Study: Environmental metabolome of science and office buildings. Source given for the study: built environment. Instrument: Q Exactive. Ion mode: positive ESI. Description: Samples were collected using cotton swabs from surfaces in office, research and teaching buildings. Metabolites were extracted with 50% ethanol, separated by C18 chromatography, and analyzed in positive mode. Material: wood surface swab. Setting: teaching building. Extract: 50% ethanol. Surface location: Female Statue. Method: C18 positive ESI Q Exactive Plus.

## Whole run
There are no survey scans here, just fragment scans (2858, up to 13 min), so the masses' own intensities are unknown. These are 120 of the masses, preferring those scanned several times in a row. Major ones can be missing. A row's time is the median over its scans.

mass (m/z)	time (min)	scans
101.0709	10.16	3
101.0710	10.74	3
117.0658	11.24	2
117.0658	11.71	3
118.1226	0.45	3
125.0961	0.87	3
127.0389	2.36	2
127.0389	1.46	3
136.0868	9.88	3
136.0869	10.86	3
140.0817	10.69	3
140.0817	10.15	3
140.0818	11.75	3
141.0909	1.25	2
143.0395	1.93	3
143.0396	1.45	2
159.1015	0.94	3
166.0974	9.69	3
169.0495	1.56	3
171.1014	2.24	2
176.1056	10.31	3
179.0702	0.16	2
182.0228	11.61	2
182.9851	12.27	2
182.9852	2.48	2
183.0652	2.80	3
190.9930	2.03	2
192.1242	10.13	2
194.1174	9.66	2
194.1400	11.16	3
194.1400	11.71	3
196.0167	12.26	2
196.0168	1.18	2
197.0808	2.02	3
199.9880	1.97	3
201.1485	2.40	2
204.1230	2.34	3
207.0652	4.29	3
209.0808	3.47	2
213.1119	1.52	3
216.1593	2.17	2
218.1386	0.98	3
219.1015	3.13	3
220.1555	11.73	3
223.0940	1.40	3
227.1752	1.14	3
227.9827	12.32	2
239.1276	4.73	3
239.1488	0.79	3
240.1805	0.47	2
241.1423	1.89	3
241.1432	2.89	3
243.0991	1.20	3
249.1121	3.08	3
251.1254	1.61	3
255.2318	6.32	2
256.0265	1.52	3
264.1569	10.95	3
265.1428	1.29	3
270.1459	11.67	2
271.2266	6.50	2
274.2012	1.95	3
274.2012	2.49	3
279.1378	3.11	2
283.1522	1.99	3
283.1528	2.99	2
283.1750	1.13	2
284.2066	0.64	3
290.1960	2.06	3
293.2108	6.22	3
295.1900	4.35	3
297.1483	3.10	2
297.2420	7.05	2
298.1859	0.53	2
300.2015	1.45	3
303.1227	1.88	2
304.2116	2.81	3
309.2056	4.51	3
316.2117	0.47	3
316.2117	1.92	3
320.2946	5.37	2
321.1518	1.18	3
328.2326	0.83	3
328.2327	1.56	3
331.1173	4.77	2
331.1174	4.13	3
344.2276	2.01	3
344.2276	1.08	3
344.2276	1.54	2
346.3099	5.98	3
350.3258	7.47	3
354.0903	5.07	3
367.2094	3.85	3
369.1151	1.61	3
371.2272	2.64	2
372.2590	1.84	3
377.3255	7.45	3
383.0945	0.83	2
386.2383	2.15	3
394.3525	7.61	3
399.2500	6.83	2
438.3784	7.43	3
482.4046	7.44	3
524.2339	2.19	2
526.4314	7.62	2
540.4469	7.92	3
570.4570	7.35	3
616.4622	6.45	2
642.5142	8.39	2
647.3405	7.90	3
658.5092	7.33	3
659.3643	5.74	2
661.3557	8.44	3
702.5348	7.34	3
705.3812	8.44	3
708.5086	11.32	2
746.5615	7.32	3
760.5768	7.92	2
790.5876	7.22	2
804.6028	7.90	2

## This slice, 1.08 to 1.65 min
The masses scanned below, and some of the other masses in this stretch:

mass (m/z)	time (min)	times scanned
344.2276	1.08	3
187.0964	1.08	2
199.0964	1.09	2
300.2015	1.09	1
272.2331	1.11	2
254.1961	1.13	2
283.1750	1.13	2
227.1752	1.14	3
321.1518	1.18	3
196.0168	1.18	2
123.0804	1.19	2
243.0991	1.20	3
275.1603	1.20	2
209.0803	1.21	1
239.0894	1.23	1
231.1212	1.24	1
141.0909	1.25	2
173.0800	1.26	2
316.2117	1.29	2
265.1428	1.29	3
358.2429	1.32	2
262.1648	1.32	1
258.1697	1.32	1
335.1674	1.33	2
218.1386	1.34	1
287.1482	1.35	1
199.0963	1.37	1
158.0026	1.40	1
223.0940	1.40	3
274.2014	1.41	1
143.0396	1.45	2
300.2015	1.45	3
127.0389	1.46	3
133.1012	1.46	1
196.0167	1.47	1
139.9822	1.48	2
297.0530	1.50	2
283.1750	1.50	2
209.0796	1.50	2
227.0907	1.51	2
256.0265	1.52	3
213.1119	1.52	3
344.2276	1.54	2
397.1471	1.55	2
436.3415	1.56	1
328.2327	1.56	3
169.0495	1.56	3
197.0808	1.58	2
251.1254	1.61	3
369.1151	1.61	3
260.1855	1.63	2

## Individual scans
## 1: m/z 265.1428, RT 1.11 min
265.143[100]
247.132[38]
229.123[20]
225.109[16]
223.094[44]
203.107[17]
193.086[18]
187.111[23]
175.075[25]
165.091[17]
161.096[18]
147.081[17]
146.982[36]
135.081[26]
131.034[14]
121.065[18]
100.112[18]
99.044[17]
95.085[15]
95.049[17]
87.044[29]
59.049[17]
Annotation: Mass differences fit H2O to 247.132, 2 H2O to 229.123. Likely formula C15H20O4 ([M+H]+, ion C15H21O4+).

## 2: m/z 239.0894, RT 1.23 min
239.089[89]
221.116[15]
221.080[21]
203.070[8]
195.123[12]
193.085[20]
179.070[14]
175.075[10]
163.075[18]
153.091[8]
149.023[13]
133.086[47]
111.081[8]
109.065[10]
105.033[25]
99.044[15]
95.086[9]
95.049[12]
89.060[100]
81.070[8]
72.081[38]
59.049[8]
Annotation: Mass differences fit H2O to 221.080. Likely formula C10H16O5 ([M+Na]+, ion C10H16NaO5+).

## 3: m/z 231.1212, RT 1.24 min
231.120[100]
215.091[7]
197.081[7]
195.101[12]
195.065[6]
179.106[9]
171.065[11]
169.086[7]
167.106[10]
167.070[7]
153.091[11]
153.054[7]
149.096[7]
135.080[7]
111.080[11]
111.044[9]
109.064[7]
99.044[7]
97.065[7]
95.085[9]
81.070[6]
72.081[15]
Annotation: Mass differences fit 2 H2O to 195.101. Fragments with one fitting formula: 171.065 C8H11O4+, 153.091 C9H13O2+, 111.080 C7H11O+, 111.044 C6H7O2+, 72.081 C4H10N+.

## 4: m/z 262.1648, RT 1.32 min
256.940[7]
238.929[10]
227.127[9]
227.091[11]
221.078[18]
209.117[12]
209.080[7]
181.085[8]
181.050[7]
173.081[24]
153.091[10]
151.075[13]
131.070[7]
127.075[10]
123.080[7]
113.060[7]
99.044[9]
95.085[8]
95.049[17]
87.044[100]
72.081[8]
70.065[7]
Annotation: Tentative composition C12H24NO5+.

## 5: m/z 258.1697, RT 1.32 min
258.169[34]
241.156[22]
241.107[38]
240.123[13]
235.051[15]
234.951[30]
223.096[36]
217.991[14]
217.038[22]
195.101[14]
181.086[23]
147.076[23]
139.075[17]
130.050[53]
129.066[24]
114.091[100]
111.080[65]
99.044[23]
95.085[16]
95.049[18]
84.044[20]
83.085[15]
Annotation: Tentative composition C13H24NO4+.

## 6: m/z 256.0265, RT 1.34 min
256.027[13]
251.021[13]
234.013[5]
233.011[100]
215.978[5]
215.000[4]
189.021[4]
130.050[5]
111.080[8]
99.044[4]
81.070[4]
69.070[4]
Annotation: Likely iron adduct ion: FeC9H14NO4+.

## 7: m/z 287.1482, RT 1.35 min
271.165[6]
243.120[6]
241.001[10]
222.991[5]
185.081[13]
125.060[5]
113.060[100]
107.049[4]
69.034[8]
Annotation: Likely formula C14H22O6 ([M+H]+, ion C14H23O6+).
Chance of each structure for C14H22O6 [M+H]+: C=C(C)C(=O)OCCOCCOCCOC(=O)C(=C)C 0.53; CC=CC(=O)OCCOCCOCCOC(=O)C=CC 0.04; none of these 0.43

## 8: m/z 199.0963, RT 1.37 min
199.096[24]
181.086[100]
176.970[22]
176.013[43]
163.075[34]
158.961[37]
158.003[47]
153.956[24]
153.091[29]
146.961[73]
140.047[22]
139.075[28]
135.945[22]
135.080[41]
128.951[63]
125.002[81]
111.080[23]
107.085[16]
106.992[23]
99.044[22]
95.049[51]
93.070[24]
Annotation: Mass differences fit H2O to 181.086, 2 H2O to 163.075, CH2O2 to 153.091, CH2O2 + H2O to 135.080. Likely formula C10H14O4 ([M+H]+, ion C10H15O4+). Some main peaks are unassigned, so the spectrum may be mixed.

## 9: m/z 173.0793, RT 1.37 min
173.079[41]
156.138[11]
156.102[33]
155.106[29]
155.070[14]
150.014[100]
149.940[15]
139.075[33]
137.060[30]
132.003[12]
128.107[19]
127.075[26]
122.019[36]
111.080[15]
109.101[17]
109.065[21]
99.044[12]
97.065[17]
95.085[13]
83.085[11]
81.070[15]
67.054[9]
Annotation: Fragments with one fitting formula: 139.075 C8H11O2+, 127.075 C7H11O2+, 109.065 C7H9O+, 97.065 C6H9O+, 81.070 C6H9+.

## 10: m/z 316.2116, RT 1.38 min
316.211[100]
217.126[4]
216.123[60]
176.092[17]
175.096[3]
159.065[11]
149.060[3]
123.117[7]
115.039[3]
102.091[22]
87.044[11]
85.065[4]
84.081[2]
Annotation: Tentatively COC(=O)CCC(=O)OCCN1C(C)(C)CC(O)CC1(C)C (C16H29NO5, [M+H]+).
Chance of each structure for C16H29NO5 [M+H]+: COC(=O)CCC(=O)OCCN1C(C)(C)CC(O)CC1(C)C 0.64; C=C(CC(=O)OC)OOCCN1C(C)(C)CC(O)CC1(C)C 0.06; COC(=O)CCC(=O)OCCN1C(C)(C)CCC(O)C1(C)C 0.03; none of these 0.27

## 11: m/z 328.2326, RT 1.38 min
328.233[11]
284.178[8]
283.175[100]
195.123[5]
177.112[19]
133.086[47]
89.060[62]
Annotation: Mass differences fit C2H7N to 283.175. Tentatively CCOCCOCCOCCOCCOCCOCCO (C14H30O7, [M+NH4]+). Likely class: Organooxygen compounds.
Chance of each structure for C14H30O7 [M+NH4]+: CCOCCOCCOCCOCCOCCOCCO 0.63; none of these 0.37

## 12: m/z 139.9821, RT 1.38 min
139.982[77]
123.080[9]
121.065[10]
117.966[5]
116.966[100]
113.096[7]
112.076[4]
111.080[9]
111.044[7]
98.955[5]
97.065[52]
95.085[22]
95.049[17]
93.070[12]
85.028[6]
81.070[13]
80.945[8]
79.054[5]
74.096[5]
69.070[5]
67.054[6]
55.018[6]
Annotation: Unassigned.

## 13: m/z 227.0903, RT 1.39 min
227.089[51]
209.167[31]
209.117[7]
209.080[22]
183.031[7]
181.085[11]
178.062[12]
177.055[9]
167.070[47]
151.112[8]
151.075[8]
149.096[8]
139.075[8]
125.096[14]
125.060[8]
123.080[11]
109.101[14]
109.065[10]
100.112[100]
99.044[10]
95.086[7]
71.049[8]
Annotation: Mass differences fit H2O to 209.080, CH2O2 to 181.085, C2H4O2 to 167.070. Fragments with one fitting formula: 125.096 C8H13O+, 123.080 C8H11O+, 109.101 C8H13+, 109.065 C7H9O+, 99.044 C5H7O2+.

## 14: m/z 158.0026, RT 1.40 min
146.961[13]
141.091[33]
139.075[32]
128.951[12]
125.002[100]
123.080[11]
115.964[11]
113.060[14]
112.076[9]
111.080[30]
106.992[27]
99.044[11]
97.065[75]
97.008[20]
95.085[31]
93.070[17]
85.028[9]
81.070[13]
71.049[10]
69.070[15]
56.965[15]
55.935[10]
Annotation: Fragments with one fitting formula: 85.028 C4H5O2+.

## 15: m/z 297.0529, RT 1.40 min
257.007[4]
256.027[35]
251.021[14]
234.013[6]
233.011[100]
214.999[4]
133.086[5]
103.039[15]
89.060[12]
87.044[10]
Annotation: Fragments with one fitting formula: 103.039 C4H7O3+, 89.060 C4H9O2+, 87.044 C4H7O2+.

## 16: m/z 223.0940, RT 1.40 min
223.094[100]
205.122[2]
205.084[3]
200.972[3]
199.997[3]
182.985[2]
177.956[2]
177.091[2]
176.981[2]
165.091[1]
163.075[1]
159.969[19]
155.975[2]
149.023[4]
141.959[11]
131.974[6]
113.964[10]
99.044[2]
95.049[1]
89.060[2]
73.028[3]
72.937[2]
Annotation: Mass differences fit H2O to 205.084. Tentative composition C10H16NaO4+. This ion alone may not settle the call.

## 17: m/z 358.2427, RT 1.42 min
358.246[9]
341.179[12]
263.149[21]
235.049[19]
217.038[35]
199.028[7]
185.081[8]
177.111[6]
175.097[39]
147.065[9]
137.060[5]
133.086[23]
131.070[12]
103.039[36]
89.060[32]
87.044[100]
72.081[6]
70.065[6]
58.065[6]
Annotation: Tentative composition C15H36NO8+. This scan alone may not settle the call.

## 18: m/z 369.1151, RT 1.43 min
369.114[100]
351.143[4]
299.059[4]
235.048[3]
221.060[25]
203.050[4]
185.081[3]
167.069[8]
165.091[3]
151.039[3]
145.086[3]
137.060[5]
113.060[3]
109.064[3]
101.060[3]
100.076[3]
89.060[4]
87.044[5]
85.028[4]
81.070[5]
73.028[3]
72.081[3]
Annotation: Tentative composition C15H22NaO9+. This scan alone may not settle the call.
Chance of each structure for C15H22O9 [M+Na]+: aucubin, OCC1=CC(O)C2C=COC(OC3OC(CO)C(O)C(O)C3O)C12 0.08; OCC1OC(OC2OC=CC3CC4OC4(CO)C32)C(O)C(O)C1O 0.03; none of these 0.89

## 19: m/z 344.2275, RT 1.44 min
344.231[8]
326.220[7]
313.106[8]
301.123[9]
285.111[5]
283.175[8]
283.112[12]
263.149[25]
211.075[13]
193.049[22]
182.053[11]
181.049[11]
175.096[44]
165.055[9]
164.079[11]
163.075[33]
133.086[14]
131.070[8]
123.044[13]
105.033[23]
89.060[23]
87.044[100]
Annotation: Likely heptaethylene glycol, OCCOCCOCCOCCOCCOCCOCCO (C14H30O8, [M+NH4]+).
Chance of each structure for C14H30O8 [M+NH4]+: heptaethylene glycol, OCCOCCOCCOCCOCCOCCOCCO 0.77; none of these 0.23

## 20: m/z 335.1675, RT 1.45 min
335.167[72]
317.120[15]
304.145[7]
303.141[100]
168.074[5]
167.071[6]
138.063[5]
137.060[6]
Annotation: Mass differences fit CH4O to 303.141. Fragments with one fitting formula: 167.071 C9H11O3+, 137.060 C8H9O2+. Candidate ion formulas, none certain: C13H28NaO8+ 0.27; C19H27O3S+ 0.14.

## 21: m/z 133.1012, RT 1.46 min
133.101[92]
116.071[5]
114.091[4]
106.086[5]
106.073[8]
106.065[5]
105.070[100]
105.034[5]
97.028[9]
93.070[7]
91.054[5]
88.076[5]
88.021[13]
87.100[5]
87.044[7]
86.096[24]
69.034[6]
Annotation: Mass differences fit C2H4 to 105.070. Fragments with one fitting formula: 105.070 C8H9+, 93.070 C7H9+, 91.054 C7H7+.

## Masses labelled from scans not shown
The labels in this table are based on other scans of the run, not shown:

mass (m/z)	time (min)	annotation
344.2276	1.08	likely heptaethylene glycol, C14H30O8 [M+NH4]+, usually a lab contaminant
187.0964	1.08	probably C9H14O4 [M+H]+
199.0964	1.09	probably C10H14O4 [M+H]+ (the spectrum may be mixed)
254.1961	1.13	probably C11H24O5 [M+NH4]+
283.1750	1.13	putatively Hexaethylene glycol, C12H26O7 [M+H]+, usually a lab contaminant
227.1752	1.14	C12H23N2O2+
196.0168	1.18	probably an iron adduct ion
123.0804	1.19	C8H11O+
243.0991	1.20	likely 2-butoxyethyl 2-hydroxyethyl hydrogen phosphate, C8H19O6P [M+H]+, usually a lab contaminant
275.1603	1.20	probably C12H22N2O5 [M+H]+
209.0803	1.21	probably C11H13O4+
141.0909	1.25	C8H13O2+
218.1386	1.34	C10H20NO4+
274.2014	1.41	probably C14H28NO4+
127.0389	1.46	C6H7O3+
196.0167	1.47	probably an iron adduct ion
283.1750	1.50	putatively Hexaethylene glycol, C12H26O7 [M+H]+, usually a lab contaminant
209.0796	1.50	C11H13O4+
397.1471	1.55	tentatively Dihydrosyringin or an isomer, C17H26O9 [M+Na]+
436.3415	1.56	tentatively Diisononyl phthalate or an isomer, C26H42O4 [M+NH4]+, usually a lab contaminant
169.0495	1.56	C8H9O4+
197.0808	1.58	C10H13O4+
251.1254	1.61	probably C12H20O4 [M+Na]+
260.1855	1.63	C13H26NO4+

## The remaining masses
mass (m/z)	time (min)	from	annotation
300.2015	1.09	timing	probably [M+NH4]+ of the molecule that gives 283.1750 (putatively Hexaethylene glycol), usually a lab contaminant
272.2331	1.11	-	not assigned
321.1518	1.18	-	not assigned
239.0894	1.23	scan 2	probably C10H16O5 [M+Na]+
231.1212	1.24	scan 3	not assigned
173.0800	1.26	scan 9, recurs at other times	not assigned (perhaps background, or a peak's tail)
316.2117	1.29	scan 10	tentatively COC(=O)CCC(=O)OCCN1C(C)(C)CC(O)CC1(C)C, C16H29NO5 [M+H]+, usually a lab contaminant
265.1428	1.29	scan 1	probably C15H20O4 [M+H]+
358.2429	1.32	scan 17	tentatively C15H36NO8+
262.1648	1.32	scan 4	tentatively C12H24NO5+
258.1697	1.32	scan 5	tentatively C13H24NO4+
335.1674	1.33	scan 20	not assigned
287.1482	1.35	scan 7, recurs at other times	probably C14H22O6 [M+H]+ (perhaps background, or a peak's tail)
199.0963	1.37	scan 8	probably C10H14O4 [M+H]+ (the spectrum may be mixed)
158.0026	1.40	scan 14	not assigned
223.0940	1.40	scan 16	tentatively C10H16NaO4+
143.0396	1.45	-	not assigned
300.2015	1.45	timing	probably [M+NH4]+ of the molecule that gives 283.1750 (putatively Hexaethylene glycol), usually a lab contaminant
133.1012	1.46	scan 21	not assigned
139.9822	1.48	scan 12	not assigned
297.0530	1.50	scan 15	not assigned
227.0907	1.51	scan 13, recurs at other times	not assigned (perhaps background, or a peak's tail)
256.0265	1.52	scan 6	probably an iron adduct ion
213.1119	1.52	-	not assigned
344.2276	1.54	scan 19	likely heptaethylene glycol, C14H30O8 [M+NH4]+, usually a lab contaminant
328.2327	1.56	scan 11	tentatively CCOCCOCCOCCOCCOCCOCCO, C14H30O7 [M+NH4]+, usually a lab contaminant
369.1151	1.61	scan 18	tentatively C15H22NaO9+

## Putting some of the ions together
- At 1.13 min, 2 masses probably come from one molecule, putatively Hexaethylene glycol (C12H26O7), usually a lab contaminant: 283.1750 [M+H]+ and 300.2015 [M+NH4]+.
- At 1.50 min, 2 masses probably come from one molecule, putatively Hexaethylene glycol (C12H26O7), usually a lab contaminant: 283.1750 [M+H]+ and 300.2015 [M+NH4]+.